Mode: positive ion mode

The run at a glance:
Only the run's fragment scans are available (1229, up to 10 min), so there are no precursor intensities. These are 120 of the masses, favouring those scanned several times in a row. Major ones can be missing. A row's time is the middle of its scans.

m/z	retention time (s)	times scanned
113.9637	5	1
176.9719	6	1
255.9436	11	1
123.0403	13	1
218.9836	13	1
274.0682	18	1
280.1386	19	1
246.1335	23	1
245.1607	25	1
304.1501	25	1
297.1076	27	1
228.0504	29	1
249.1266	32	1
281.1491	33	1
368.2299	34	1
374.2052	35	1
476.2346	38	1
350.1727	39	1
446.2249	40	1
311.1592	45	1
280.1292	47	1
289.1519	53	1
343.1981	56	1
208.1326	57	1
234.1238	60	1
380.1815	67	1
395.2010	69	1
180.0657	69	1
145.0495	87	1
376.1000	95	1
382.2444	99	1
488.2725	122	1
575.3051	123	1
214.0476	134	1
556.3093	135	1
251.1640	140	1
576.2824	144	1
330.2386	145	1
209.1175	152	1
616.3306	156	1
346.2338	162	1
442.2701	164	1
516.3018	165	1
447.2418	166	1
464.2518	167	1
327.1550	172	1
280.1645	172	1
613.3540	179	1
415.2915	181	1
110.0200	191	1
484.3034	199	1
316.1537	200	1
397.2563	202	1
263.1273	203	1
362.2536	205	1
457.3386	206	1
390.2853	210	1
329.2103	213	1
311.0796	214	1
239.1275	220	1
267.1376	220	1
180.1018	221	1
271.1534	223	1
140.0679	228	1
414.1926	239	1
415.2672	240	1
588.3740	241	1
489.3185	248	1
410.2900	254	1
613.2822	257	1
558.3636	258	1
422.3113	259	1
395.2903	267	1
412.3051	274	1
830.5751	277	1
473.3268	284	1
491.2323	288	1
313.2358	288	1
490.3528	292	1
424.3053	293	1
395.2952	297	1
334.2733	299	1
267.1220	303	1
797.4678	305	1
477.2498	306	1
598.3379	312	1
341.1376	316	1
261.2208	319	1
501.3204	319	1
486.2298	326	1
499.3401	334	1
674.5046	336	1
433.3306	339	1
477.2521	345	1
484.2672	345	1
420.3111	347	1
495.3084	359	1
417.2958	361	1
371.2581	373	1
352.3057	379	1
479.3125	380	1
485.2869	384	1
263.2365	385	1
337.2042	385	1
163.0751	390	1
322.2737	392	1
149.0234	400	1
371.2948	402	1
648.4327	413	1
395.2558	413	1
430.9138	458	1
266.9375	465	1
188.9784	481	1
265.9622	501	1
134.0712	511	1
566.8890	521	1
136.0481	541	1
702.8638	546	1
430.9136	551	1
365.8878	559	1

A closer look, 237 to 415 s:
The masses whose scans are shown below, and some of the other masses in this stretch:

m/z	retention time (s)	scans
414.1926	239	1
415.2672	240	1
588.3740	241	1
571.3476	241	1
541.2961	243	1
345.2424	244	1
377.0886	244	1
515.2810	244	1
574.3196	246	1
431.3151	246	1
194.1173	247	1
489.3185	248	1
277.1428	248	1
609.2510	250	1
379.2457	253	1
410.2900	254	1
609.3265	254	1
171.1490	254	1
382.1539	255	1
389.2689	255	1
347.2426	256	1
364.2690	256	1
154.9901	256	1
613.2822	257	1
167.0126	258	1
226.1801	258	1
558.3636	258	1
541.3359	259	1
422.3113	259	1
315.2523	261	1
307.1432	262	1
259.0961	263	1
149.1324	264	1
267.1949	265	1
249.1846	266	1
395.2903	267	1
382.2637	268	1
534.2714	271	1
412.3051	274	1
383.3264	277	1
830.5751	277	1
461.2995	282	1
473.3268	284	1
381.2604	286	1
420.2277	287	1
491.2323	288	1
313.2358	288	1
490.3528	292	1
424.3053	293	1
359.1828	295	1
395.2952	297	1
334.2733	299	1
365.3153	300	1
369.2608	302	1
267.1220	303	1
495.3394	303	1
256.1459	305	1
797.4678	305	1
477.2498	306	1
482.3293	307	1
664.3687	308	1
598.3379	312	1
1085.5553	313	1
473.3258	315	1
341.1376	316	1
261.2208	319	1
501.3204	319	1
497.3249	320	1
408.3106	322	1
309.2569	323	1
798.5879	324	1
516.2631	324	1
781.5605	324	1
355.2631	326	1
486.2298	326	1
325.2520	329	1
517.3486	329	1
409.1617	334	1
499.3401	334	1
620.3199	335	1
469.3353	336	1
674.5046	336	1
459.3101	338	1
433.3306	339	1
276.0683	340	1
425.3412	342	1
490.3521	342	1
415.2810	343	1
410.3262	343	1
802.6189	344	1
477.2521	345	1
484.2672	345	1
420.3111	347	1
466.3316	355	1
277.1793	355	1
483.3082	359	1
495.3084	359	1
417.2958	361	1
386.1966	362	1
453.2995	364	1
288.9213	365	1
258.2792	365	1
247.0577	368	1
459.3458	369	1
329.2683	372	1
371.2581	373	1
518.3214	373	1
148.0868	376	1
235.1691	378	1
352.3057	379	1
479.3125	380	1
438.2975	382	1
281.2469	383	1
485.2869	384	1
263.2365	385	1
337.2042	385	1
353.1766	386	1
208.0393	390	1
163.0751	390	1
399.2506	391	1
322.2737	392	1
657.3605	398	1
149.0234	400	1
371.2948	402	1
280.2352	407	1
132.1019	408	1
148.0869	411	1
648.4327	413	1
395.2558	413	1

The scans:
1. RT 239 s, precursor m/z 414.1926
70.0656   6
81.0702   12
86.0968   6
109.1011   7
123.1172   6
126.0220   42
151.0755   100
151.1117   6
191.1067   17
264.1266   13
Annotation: Likely formula C20H31NO6S ([M+H]+, ion C20H32NO6S+). This scan alone may not settle the call. Confidence 0.78.
Peaks: m/z 264.1266 C11H22NO4S+; m/z 191.1067 C12H15O2+; m/z 151.1117 C10H15O+; m/z 151.0755 C9H11O2+; m/z 126.0220 C2H8NO3S+; m/z 123.1172 C9H15+; m/z 109.1011 C8H13+; m/z 86.0968 C5H12N+; m/z 81.0702 C6H9+; m/z 70.0656 C4H8N+
Structure candidates for C20H31NO6S [M+H]+, most likely first: Cc1c(O)cc2c(c1C)OC(C)(CCCC(C)C(=O)NCCS(=O)(=O)O)CC2 (in silico), p=13%; other, p=87%

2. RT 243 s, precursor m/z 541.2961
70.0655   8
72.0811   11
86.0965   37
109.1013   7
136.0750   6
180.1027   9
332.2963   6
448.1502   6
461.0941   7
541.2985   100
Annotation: Fragments with one fitting formula: 109.1013 C8H13+, 86.0965 C5H12N+, 72.0811 C4H10N+, 70.0655 C4H8N+. No formula scored well. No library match.

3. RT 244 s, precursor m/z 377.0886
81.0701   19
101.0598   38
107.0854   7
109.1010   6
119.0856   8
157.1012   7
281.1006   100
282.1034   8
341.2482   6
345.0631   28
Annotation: Likely formula C14H18N4O5S ([M+Na]+, ion C14H18N4NaO5S+). Another ion of the same compound would help confirm this. Confidence 0.86.
Peaks: m/z 345.0631 C13H14N4NaO4S+; m/z 281.1006 C13H14N4NaO2+; m/z 157.1012 C12H13+; m/z 119.0856 C9H11+; m/z 109.1010 C8H13+; m/z 107.0854 C8H11+; m/z 101.0598 C5H9O2+; m/z 81.0701 C6H9+

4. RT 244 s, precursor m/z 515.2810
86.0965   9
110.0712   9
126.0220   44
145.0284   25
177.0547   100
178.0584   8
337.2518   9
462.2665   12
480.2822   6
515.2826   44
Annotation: Best ion formula, uncertain: C24H44NaO10+. Another ion of the same compound would help confirm this. Confidence 0.67.
Peaks: m/z 515.2826 precursor; m/z 177.0547 C10H9O3+; m/z 145.0284 C9H5O2+

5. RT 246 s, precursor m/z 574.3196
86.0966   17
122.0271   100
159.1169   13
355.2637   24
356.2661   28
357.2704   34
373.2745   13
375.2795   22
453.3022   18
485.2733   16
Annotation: Fragments with one fitting formula: 159.1169 C12H15+, 86.0966 C5H12N+. No formula scored well. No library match.

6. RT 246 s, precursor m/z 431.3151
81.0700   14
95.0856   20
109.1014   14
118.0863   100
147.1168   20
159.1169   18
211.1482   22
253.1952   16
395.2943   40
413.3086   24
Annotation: Likely formula C27H42O4 ([M+H]+, ion C27H43O4+). Confidence 0.73.
Peaks: m/z 395.2943 C27H39O2+; m/z 253.1952 C19H25+; m/z 211.1482 C16H19+; m/z 159.1169 C12H15+; m/z 147.1168 C11H15+; m/z 109.1014 C8H13+; m/z 95.0856 C7H11+; m/z 81.0700 C6H9+

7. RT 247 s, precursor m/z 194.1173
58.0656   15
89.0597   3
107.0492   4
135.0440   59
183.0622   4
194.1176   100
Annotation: [M]+ of C11H16NO2; best candidate, uncertain: (4-carboxyphenyl)methyl-trimethylazanium, C[N+](C)(C)Cc1ccc(C(=O)O)cc1. Confidence 0.57.
Peaks: m/z 194.1176 precursor; m/z 135.0440 C8H7O2+; m/z 107.0492 C7H7O+; m/z 58.0656 C3H8N+
Structure candidates for C11H16NO2 [M]+, most likely first: (4-carboxyphenyl)methyl-trimethylazanium, C[N+](C)(C)Cc1ccc(C(=O)O)cc1, p=57%; (3-carboxyphenyl)methyl-trimethylazanium, C[N+](C)(C)Cc1cccc(C(=O)O)c1, p=6%; other, p=37%

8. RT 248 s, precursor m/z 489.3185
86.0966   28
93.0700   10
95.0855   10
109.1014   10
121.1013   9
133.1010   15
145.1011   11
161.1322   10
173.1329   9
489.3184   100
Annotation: Fragments with one fitting formula: 173.1329 C13H17+, 161.1322 C12H17+, 145.1011 C11H13+, 133.1010 C10H13+, 121.1013 C9H13+, 109.1014 C8H13+, 95.0855 C7H11+, 93.0700 C7H9+, 86.0966 C5H12N+. No formula scored well. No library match.

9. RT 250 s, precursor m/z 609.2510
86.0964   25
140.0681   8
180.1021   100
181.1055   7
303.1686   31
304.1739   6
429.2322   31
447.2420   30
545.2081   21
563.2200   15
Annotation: Fragments with one fitting formula: 86.0964 C5H12N+. No formula scored well. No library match.

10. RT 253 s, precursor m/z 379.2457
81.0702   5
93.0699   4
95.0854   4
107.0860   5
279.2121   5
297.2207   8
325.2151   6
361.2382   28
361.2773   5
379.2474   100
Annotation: Best ion formula, uncertain: C20H36NaO5+.

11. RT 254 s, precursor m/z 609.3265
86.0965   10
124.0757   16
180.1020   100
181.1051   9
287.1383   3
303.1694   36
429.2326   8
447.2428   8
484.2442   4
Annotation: Best ion formula, uncertain: C33H45N4O7+. Confidence 0.52.
Peaks: m/z 447.2428 C31H31N2O+; m/z 303.1694 C17H23N2O3+; m/z 180.1020 C10H14NO2+; m/z 124.0757 C7H10NO+; m/z 86.0965 C5H12N+

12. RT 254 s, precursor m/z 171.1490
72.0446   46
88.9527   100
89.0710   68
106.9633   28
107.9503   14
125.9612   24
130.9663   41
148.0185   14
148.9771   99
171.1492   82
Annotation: Likely formula C9H18N2O ([M+H]+, ion C9H19N2O+). Much of the strong signal is not assigned to this ion.

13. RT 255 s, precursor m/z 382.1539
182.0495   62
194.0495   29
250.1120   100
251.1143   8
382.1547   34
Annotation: [M+H]+ of C16H23N5O4S, probably CSc1nc(NCC=C(C)C)c2ncn(C3OC(CO)C(O)C3O)c2n1. Confidence 0.75.
Peaks: m/z 382.1547 precursor; m/z 250.1120 C11H16N5S+ (piece *n1cnc2c(NCC=C(C)C)nc(SC)nc21); m/z 194.0495 C7H8N5S+; m/z 182.0495 C6H8N5S+
Structure candidates for C16H23N5O4S [M+H]+, most likely first: CSc1nc(NCC=C(C)C)c2ncn(C3OC(CO)C(O)C3O)c2n1, p=75%; other, p=25%

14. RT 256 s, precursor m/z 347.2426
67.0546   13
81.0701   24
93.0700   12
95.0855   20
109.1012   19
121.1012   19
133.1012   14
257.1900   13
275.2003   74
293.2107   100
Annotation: Likely formula C18H34O6 ([M+H]+, ion C18H35O6+). Confidence 1.00. Class: Fatty Acyls.
Peaks: m/z 293.2107 C18H29O3+; m/z 275.2003 C18H27O2+; m/z 257.1900 C18H25O+; m/z 133.1012 C10H13+; m/z 121.1012 C9H13+; m/z 109.1012 C8H13+; m/z 95.0855 C7H11+; m/z 93.0700 C7H9+; m/z 81.0701 C6H9+; m/z 67.0546 C5H7+

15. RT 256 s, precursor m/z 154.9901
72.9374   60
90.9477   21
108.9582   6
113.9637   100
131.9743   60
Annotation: Likely inorganic or metal-containing ion. Confidence 0.80.

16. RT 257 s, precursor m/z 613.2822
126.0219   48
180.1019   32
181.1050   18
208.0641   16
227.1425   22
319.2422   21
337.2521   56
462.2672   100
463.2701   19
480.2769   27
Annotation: The ion is C26H49N2O10S2+. Confidence 0.99.
Peaks: m/z 227.1425 C16H19O+; m/z 208.0641 C7H14NO4S+; m/z 181.1050 C11H17S+; m/z 180.1019 C10H14NO2+; m/z 126.0219 C2H8NO3S+

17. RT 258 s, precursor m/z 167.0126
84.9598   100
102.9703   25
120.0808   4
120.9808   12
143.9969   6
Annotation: Likely inorganic or metal-containing ion. Confidence 0.80.

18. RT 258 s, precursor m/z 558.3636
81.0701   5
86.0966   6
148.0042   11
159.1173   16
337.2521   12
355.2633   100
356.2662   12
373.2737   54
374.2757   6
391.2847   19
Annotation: Likely formula C29H48O9 ([M+NH4]+, ion C29H52NO9+). Much of the strong signal is not assigned to this ion.

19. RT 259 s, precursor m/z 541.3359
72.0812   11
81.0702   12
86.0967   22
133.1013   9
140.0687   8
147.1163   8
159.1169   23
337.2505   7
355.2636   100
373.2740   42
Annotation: Elutes with scan 18, and together they fit one molecule, C29H48O9, as [M+NH4]+ there and [M+H]+ here. Without that clue: Fragments with one fitting formula: 159.1169 C12H15+, 147.1163 C11H15+, 133.1013 C10H13+, 86.0967 C5H12N+, 81.0702 C6H9+, 72.0812 C4H10N+. No formula scored well. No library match.

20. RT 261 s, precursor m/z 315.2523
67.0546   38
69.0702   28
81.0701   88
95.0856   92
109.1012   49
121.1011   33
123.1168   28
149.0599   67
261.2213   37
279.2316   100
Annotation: Tentatively the lipid FA 18:1;O2 (C18H34O4, [M+H]+). Confidence 0.53.
Peaks: m/z 279.2316 C18H31O2+; m/z 261.2213 C18H29O+; m/z 123.1168 C9H15+; m/z 121.1011 C9H13+; m/z 109.1012 C8H13+; m/z 95.0856 C7H11+; m/z 81.0701 C6H9+; m/z 69.0702 C5H9+; m/z 67.0546 C5H7+

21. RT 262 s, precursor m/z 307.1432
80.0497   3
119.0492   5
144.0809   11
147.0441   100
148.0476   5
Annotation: [M+H]+ of C19H18N2O2; best candidate, uncertain: O=C(C=Cc1ccc(O)cc1)NCCc1c[nH]c2ccccc12. Confidence 0.57. Class: Indoles and derivatives.
Peaks: m/z 147.0441 C9H7O2+; m/z 144.0809 C10H10N+; m/z 119.0492 C8H7O+
Structure candidates for C19H18N2O2 [M+H]+, most likely first: O=C(C=Cc1ccc(O)cc1)NCCc1c[nH]c2ccccc12, p=57%; O=C(C=Cc1ccc(O)cc1)NCCc1cc2ccccc2[nH]1, p=3%; other, p=40%

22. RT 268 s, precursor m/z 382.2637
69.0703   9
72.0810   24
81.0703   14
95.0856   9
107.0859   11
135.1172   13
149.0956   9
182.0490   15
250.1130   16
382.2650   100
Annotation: Fragments with one fitting formula: 135.1172 C10H15+, 107.0859 C8H11+, 95.0856 C7H11+, 81.0703 C6H9+, 72.0810 C4H10N+, 69.0703 C5H9+. No formula scored well. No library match.

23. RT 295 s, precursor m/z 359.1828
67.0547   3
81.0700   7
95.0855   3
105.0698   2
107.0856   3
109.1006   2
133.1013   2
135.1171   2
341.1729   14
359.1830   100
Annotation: Likely formula C19H28O5 ([M+Na]+, ion C19H28NaO5+). Confidence 0.93.
Peaks: m/z 359.1830 precursor; m/z 341.1729 C19H26NaO4+; m/z 135.1171 C10H15+; m/z 133.1013 C10H13+; m/z 109.1006 C8H13+; m/z 107.0856 C8H11+; m/z 105.0698 C8H9+; m/z 95.0855 C7H11+; m/z 81.0700 C6H9+; m/z 67.0547 C5H7+

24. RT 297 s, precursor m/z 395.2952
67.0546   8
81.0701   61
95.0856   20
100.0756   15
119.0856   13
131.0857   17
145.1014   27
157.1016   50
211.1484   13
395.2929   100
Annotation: The ion is C27H39O2+. Confidence 0.99.
Peaks: m/z 395.2929 precursor; m/z 211.1484 C16H19+; m/z 157.1016 C12H13+; m/z 145.1014 C11H13+; m/z 131.0857 C10H11+; m/z 119.0856 C9H11+; m/z 95.0856 C7H11+; m/z 81.0701 C6H9+; m/z 67.0546 C5H7+

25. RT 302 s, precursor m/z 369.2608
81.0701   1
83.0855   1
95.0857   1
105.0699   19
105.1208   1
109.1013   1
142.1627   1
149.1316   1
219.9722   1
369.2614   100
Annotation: Likely formula C19H38O5 ([M+Na]+, ion C19H38NaO5+). Another ion of the same compound would help confirm this. Confidence 0.93.
Peaks: m/z 369.2614 precursor; m/z 105.0699 C8H9+; m/z 95.0857 C7H11+; m/z 83.0855 C6H11+; m/z 81.0701 C6H9+

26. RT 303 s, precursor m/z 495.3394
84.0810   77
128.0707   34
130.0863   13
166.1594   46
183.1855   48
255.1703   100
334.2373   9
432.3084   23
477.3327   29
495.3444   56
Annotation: The ion is C27H47N2O6+. Confidence 0.93. Class: Carboxylic acids and derivatives.
Peaks: m/z 495.3444 precursor; m/z 477.3327 C27H45N2O5+; m/z 334.2373 C20H32NO3+; m/z 255.1703 C13H23N2O3+; m/z 183.1855 C11H23N2+; m/z 166.1594 C11H20N+; m/z 130.0863 C6H12NO2+; m/z 128.0707 C6H10NO2+; m/z 84.0810 C5H10N+

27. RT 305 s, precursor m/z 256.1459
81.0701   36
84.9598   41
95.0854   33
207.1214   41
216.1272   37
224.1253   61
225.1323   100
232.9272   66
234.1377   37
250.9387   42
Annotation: Fragments with one fitting formula: 95.0854 C7H11+, 81.0701 C6H9+. No formula scored well. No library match.

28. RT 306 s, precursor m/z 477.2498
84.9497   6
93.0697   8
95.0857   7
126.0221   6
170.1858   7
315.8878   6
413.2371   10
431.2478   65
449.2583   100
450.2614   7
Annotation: Fragments with one fitting formula: 95.0857 C7H11+, 93.0697 C7H9+. Candidate ion formulas, none certain: C25H38N2O5P+ 0.10. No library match.

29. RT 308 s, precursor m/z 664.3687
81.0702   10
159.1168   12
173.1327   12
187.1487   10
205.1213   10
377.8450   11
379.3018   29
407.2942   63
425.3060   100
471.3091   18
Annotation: Likely formula C35H50O11 ([M+NH4]+, ion C35H54NO11+). Confidence 0.81.
Peaks: m/z 471.3091 C29H43O5+; m/z 425.3060 C28H41O3+; m/z 407.2942 C28H39O2+; m/z 187.1487 C14H19+; m/z 173.1327 C13H17+; m/z 159.1168 C12H15+; m/z 81.0702 C6H9+

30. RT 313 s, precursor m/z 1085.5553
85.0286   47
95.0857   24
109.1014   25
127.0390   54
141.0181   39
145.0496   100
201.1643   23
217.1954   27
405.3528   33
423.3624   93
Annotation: Fragments with one fitting formula: 127.0390 C6H7O3+, 109.1014 C8H13+, 95.0857 C7H11+, 85.0286 C4H5O2+. No formula scored well. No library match.

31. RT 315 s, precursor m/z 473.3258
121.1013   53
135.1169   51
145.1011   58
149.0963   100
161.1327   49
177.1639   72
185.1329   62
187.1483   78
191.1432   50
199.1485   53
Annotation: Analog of Platanic acid (CC(=O)C1CCC2(C(=O)O)CCC3(C)C(CCC4C5(C)CCC(O)C(C)(C)C5CCC43C)C12); mass difference +13.9793, +O -H2. So [M+H]+ of C29H44O5. The formula is firmer than the structure.
Peaks: m/z 191.1432 C13H19O+; m/z 187.1483 C14H19+; m/z 185.1329 C14H17+; m/z 177.1639 C13H21+; m/z 161.1327 C12H17+; m/z 149.0963 C10H13O+; m/z 145.1011 C11H13+; m/z 135.1169 C10H15+; m/z 121.1013 C9H13+

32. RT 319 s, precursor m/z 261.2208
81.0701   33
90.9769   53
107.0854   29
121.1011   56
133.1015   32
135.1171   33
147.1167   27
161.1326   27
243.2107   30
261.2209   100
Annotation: The ion is C18H29O+. Confidence 1.00.
Peaks: m/z 261.2209 precursor; m/z 243.2107 C18H27+; m/z 161.1326 C12H17+; m/z 147.1167 C11H15+; m/z 135.1171 C10H15+; m/z 133.1015 C10H13+; m/z 121.1011 C9H13+; m/z 107.0854 C8H11+; m/z 81.0701 C6H9+

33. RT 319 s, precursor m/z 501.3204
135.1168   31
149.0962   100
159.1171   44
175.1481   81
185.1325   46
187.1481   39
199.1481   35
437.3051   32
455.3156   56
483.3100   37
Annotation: Likely formula C30H44O6 ([M+H]+, ion C30H45O6+). Confidence 0.97. Class: Prenol lipids.
Peaks: m/z 483.3100 C30H43O5+; m/z 455.3156 C29H43O4+; m/z 437.3051 C29H41O3+; m/z 199.1481 C15H19+; m/z 187.1481 C14H19+; m/z 185.1325 C14H17+; m/z 175.1481 C13H19+; m/z 159.1171 C12H15+; m/z 149.0962 C10H13O+; m/z 135.1168 C10H15+
Structure candidates for C30H44O6 [M+H]+, most likely first: Diospyric acid a, C=C1CCC2(C(=O)O)CCC3(C)C(=CCC4C5(C)CCC(O)C(C)(C(=O)O)C5CCC43C)C2C1(C)O, p=8%; CC1=C(C)C2C3=CCC4C5(C)CC(O)C(O)C(C)(C(=O)O)C5CCC4(C)C3(C)CCC2C(C(=O)O)C1, p=4%; CC1CC(=O)C2(C)CCC3(C)C(=C(O)C(=O)C4C5(C)CCC(O)C(C)(C(=O)O)C5CCC43C)C2C1C, p=4%; CC1(C)C=C2C3=CCC4C5(C)CC(O)C(O)C(C)(C(=O)O)C5CCC4(C)C3(C)CCC2(C(=O)O)CC1, p=3%; other, p=81%

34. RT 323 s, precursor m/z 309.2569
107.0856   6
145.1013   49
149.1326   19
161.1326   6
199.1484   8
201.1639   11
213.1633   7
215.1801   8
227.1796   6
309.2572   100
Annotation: The ion is C23H33+. May be an in-source fragment. Confidence 0.94.
Peaks: m/z 309.2572 precursor; m/z 227.1796 C17H23+; m/z 215.1801 C16H23+; m/z 213.1633 C16H21+; m/z 201.1639 C15H21+; m/z 199.1484 C15H19+; m/z 161.1326 C12H17+; m/z 149.1326 C11H17+; m/z 145.1013 C11H13+; m/z 107.0856 C8H11+

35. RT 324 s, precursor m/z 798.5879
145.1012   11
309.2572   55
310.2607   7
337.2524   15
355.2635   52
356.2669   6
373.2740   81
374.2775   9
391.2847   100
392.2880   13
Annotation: [2M+NH4]+ of C24H38O4; probably 12-Ketolithocholic acid, CC(CCC(=O)O)C1CCC2C3CCC4CC(O)CCC4(C)C3CC(=O)C12C or a near isomer. Another ion of the same compound would help confirm this. Confidence 0.78.
Peaks: m/z 391.2847 C24H39O4+; m/z 373.2740 C24H37O3+; m/z 355.2635 C24H35O2+; m/z 337.2524 C24H33O+; m/z 309.2572 C23H33+; m/z 145.1012 C11H13+

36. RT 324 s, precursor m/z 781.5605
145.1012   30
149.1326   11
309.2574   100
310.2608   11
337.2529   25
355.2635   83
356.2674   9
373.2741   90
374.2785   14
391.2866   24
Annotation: Elutes with scan 35, and the two masses fit one molecule, C24H38O4, as [2M+NH4]+ there and [2M+H]+ here. The ion is then C48H77O8+.
Peaks: m/z 373.2741 C24H37O3+; m/z 355.2635 C24H35O2+; m/z 337.2529 C24H33O+; m/z 309.2574 C23H33+; m/z 149.1326 C11H17+; m/z 145.1012 C11H13+

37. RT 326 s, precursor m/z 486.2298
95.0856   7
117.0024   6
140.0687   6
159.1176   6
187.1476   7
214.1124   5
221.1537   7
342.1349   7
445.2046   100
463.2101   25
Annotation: Fragments with one fitting formula: 159.1176 C12H15+, 95.0856 C7H11+. No formula scored well. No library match.

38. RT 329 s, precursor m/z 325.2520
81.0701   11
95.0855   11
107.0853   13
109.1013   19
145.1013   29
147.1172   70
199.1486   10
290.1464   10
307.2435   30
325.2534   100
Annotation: Best ion formula, uncertain: C23H33O+. Confidence 0.86.
Peaks: m/z 325.2534 precursor; m/z 307.2435 C23H31+; m/z 199.1486 C15H19+; m/z 147.1172 C11H15+; m/z 145.1013 C11H13+; m/z 109.1013 C8H13+; m/z 107.0853 C8H11+; m/z 95.0855 C7H11+; m/z 81.0701 C6H9+

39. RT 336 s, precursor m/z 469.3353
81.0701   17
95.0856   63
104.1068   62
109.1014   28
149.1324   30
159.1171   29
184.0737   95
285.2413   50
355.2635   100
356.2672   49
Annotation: Fragments with one fitting formula: 159.1171 C12H15+, 149.1324 C11H17+, 109.1014 C8H13+, 104.1068 C5H14NO+, 95.0856 C7H11+, 81.0701 C6H9+. No formula scored well. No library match.

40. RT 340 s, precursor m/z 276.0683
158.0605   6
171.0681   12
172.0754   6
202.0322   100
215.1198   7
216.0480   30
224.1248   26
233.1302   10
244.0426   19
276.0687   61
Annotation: The ion is C14H14NO3S+. Confidence 0.99.
Peaks: m/z 276.0687 precursor; m/z 244.0426 C13H10NO2S+; m/z 216.0480 C12H10NOS+; m/z 202.0322 C11H8NOS+; m/z 172.0754 C11H10NO+; m/z 171.0681 C11H9NO+•; m/z 158.0605 C10H8NO+

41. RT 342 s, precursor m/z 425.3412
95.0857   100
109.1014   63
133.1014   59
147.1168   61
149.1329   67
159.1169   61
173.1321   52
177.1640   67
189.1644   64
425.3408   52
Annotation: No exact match. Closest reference: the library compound, CC(=CCCC(C)C1CCC2(C)C3=CCC4C(C)(C)C(=O)CCC4(C)C3CCC12C)C(=O)O ([M+H]+ 455.3520), shifted by -30.0106 (-CH2O). So [M+H]+ of C29H44O2. The formula is firmer than the structure.
Peaks: m/z 425.3408 precursor; m/z 189.1644 C14H21+; m/z 177.1640 C13H21+; m/z 173.1321 C13H17+; m/z 159.1169 C12H15+; m/z 149.1329 C11H17+; m/z 147.1168 C11H15+; m/z 133.1014 C10H13+; m/z 109.1014 C8H13+; m/z 95.0857 C7H11+

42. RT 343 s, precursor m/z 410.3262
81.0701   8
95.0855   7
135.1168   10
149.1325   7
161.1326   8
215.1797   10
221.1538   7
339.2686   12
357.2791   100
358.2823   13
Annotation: [M+NH4]+ of C24H40O4: ChenoDeoxyCholic acid, CC(CCC(=O)O)C1CCC2C3C(O)CC4CC(O)CCC4(C)C3CCC12C, or an isomer much like it. Confidence 0.91.
Peaks: m/z 357.2791 C24H37O2+; m/z 339.2686 C24H35O+; m/z 221.1538 C14H21O2+; m/z 215.1797 C16H23+; m/z 161.1326 C12H17+; m/z 149.1325 C11H17+; m/z 135.1168 C10H15+; m/z 95.0855 C7H11+; m/z 81.0701 C6H9+

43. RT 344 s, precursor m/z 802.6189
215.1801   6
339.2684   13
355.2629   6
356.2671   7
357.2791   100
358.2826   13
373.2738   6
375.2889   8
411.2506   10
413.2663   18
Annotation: Comes out with scan 42, and the two masses fit one molecule, C24H40O4, as [M+NH4]+ there and [2M+NH4]+ here. That would make the ion C48H84NO8+.
Peaks: m/z 375.2889 C24H39O3+; m/z 373.2738 C24H37O3+; m/z 357.2791 C24H37O2+; m/z 355.2629 C24H35O2+; m/z 339.2684 C24H35O+; m/z 215.1801 C16H23+

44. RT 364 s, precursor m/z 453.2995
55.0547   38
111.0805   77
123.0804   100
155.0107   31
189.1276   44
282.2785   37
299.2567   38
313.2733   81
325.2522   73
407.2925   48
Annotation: Likely formula C29H40O4 ([M+H]+, ion C29H41O4+). Confidence 0.85.
Peaks: m/z 325.2522 C23H33O+; m/z 189.1276 C13H17O+; m/z 123.0804 C8H11O+; m/z 111.0805 C7H11O+; m/z 55.0547 C4H7+

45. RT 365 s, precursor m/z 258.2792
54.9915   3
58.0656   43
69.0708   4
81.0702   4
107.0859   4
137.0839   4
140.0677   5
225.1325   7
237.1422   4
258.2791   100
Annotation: Best ion formula, uncertain: C16H36NO+. Confidence 0.84.
Peaks: m/z 258.2791 precursor; m/z 81.0702 C6H9+; m/z 69.0708 C5H9+; m/z 58.0656 C3H8N+

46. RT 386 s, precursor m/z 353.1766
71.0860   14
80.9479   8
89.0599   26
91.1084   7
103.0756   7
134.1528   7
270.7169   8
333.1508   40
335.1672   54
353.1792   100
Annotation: Neutral losses: H2O to 335.1672. Fragments with one fitting formula: 103.0756 C5H11O2+, 89.0599 C4H9O2+, 71.0860 C5H11+. Candidate ion formulas, none certain: C19H29O4S+ 0.09. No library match.

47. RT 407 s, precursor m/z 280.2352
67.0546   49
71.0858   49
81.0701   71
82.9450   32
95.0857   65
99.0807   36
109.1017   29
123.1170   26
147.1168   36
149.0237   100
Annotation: The ion is C18H31O2+. What was isolated is the M+1 isotope of that ion. Confidence 0.95.

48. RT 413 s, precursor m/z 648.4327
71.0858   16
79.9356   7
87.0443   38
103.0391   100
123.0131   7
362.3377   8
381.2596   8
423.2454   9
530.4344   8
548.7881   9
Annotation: Likely formula C33H58O11 ([M+NH4]+, ion C33H62NO11+). This scan alone may not settle the call. Confidence 0.84.
Peaks: m/z 103.0391 C4H7O3+; m/z 87.0443 C4H7O2+; m/z 71.0858 C5H11+
Structure candidates for C33H58O11 [M+NH4]+, most likely first: CCCCCCCCCc1ccc(OCCOCCOCCOCCOCCOCCOCCOCCOCC(=O)O)cc1 (in silico), p=16%; CCC(C)CCC(CC)c1ccc(OCCOCCOCCOCCOCCOCCOCCOCCOCC(=O)O)cc1, p=3%; other, p=81%

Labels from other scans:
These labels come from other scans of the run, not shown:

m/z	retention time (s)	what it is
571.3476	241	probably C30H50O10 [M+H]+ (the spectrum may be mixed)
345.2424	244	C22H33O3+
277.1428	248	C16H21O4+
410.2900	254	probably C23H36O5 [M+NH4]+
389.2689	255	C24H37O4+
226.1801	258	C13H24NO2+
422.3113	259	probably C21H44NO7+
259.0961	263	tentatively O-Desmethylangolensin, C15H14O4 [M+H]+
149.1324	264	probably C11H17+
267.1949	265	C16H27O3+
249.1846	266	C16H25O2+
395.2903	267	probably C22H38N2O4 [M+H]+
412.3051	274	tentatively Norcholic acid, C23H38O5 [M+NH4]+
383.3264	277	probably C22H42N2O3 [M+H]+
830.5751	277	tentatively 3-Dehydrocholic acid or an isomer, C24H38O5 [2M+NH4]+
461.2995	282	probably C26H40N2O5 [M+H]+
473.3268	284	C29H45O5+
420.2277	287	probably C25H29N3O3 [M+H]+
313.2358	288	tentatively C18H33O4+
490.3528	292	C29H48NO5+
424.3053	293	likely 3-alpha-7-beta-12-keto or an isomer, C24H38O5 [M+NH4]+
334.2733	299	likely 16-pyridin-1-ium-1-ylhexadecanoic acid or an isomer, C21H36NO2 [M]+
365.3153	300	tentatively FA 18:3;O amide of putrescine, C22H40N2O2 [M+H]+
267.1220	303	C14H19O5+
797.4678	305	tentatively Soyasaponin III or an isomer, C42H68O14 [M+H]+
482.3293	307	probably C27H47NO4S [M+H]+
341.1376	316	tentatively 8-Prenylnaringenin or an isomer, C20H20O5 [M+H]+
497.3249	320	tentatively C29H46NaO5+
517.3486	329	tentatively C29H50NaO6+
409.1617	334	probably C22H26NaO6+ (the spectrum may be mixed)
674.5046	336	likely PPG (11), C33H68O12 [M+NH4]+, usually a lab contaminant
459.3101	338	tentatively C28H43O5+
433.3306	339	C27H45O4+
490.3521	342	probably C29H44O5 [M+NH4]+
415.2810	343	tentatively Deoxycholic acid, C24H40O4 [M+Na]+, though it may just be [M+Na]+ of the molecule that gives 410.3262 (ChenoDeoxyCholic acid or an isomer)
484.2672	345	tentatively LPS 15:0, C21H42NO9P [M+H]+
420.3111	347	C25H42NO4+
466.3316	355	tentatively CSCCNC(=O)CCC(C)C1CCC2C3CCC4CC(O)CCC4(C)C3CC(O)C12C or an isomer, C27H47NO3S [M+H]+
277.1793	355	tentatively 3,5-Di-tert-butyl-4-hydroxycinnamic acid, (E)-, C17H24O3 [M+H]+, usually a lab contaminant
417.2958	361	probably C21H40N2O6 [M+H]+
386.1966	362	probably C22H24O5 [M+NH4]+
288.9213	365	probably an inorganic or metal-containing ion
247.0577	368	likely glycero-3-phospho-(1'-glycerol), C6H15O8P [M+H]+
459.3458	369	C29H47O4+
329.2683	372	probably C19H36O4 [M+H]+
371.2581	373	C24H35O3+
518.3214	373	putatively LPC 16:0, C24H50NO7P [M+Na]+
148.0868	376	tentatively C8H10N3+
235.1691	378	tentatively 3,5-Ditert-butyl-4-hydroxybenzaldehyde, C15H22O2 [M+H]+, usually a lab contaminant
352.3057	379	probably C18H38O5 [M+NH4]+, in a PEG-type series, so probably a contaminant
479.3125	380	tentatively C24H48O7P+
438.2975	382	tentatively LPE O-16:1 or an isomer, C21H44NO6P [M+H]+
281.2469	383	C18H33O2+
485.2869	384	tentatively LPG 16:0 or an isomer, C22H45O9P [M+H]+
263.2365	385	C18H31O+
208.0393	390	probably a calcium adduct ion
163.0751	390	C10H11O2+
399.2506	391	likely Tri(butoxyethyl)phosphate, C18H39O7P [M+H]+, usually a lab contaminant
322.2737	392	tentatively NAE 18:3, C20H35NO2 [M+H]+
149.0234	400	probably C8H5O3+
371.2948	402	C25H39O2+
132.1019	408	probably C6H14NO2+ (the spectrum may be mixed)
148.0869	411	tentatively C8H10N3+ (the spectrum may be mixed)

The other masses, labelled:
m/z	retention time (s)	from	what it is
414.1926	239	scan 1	probably C20H31NO6S [M+H]+
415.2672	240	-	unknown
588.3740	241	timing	probably [M+NH4]+ of the molecule that gives 571.3476 (C30H50O10)
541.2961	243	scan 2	unknown
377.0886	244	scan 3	probably C14H18N4O5S [M+Na]+
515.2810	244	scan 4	tentatively C24H44NaO10+
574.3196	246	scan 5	unknown
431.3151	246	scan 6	probably C27H42O4 [M+H]+
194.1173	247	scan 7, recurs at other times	tentatively (4-carboxyphenyl)methyl-trimethylazanium, C11H16NO2 [M]+, usually a lab contaminant (perhaps background, or a peak's tail)
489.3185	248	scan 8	unknown
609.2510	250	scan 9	unknown
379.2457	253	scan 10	tentatively C20H36NaO5+
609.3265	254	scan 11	tentatively C33H45N4O7+
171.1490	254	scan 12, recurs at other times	probably C9H18N2O [M+H]+ (the spectrum may be mixed) (perhaps background, or a peak's tail)
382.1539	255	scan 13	likely CSc1nc(NCC=C(C)C)c2ncn(C3OC(CO)C(O)C3O)c2n1, C16H23N5O4S [M+H]+
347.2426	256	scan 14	probably C18H34O6 [M+H]+
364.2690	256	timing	probably [M+NH4]+ of the molecule that gives 347.2426 (C18H34O6)
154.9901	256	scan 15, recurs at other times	probably an inorganic or metal-containing ion (perhaps background, or a peak's tail)
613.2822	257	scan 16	C26H49N2O10S2+
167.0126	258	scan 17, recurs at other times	probably an inorganic or metal-containing ion (perhaps background, or a peak's tail)
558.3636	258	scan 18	probably C29H48O9 [M+NH4]+ (the spectrum may be mixed)
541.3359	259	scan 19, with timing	probably [M+H]+ of the molecule that gives 558.3636 (C29H48O9)
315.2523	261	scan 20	tentatively FA 18:1;O2, C18H34O4 [M+H]+
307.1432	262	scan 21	tentatively O=C(C=Cc1ccc(O)cc1)NCCc1c[nH]c2ccccc12, C19H18N2O2 [M+H]+
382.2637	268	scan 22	unknown
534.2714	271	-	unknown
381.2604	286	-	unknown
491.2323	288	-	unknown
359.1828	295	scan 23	probably C19H28O5 [M+Na]+
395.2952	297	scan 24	C27H39O2+
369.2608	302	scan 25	probably C19H38O5 [M+Na]+
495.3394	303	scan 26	C27H47N2O6+
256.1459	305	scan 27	unknown
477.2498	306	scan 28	unknown
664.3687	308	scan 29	probably C35H50O11 [M+NH4]+
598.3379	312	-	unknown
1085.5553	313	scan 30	unknown
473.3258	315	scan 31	probably C29H44O5 [M+H]+
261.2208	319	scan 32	C18H29O+
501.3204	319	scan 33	probably C30H44O6 [M+H]+
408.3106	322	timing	probably [M+NH4]+ of the molecule that gives 798.5879 (likely 12-Ketolithocholic acid or an isomer)
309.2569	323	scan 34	probably C23H33+
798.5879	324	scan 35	likely 12-Ketolithocholic acid or an isomer, C24H38O4 [2M+NH4]+
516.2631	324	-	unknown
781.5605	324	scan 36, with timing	probably [2M+H]+ of the molecule that gives 798.5879 (likely 12-Ketolithocholic acid or an isomer)
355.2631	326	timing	probably [M+H-2H2O]+ of the molecule that gives 798.5879 (likely 12-Ketolithocholic acid or an isomer)
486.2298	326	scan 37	unknown
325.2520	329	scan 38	tentatively C23H33O+
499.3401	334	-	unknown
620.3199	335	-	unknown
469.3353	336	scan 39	unknown
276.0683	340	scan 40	C14H14NO3S+
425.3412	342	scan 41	probably C29H44O2 [M+H]+
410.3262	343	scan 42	ChenoDeoxyCholic acid or an isomer, C24H40O4 [M+NH4]+
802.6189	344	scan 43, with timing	probably [2M+NH4]+ of the molecule that gives 410.3262 (ChenoDeoxyCholic acid or an isomer)
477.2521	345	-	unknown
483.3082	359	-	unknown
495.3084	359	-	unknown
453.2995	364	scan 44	probably C29H40O4 [M+H]+
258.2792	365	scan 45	tentatively C16H36NO+
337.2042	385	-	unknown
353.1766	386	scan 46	unknown
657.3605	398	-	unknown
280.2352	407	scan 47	perhaps an isotope peak of C18H31O2+
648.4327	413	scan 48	probably C33H58O11 [M+NH4]+
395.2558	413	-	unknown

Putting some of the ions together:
- At 241 s, 2 masses probably come from one molecule, C30H50O10: 571.3476 [M+H]+ and 588.3740 [M+NH4]+.
- At 256 s, 2 masses probably come from one molecule, C18H34O6: 347.2426 [M+H]+ and 364.2690 [M+NH4]+.
- At 258 s, 2 masses probably come from one molecule, C29H48O9: 558.3636 [M+NH4]+ and 541.3359 [M+H]+.
- At 324 s, 4 masses probably come from one molecule, likely 12-Ketolithocholic acid or an isomer (C24H38O4): 798.5879 [2M+NH4]+, 408.3106 [M+NH4]+, 355.2631 [M+H-2H2O]+ and 781.5605 [2M+H]+.
- At 343 s, 2 masses probably come from one molecule, ChenoDeoxyCholic acid or an isomer (C24H40O4): 410.3262 [M+NH4]+ and 802.6189 [2M+NH4]+.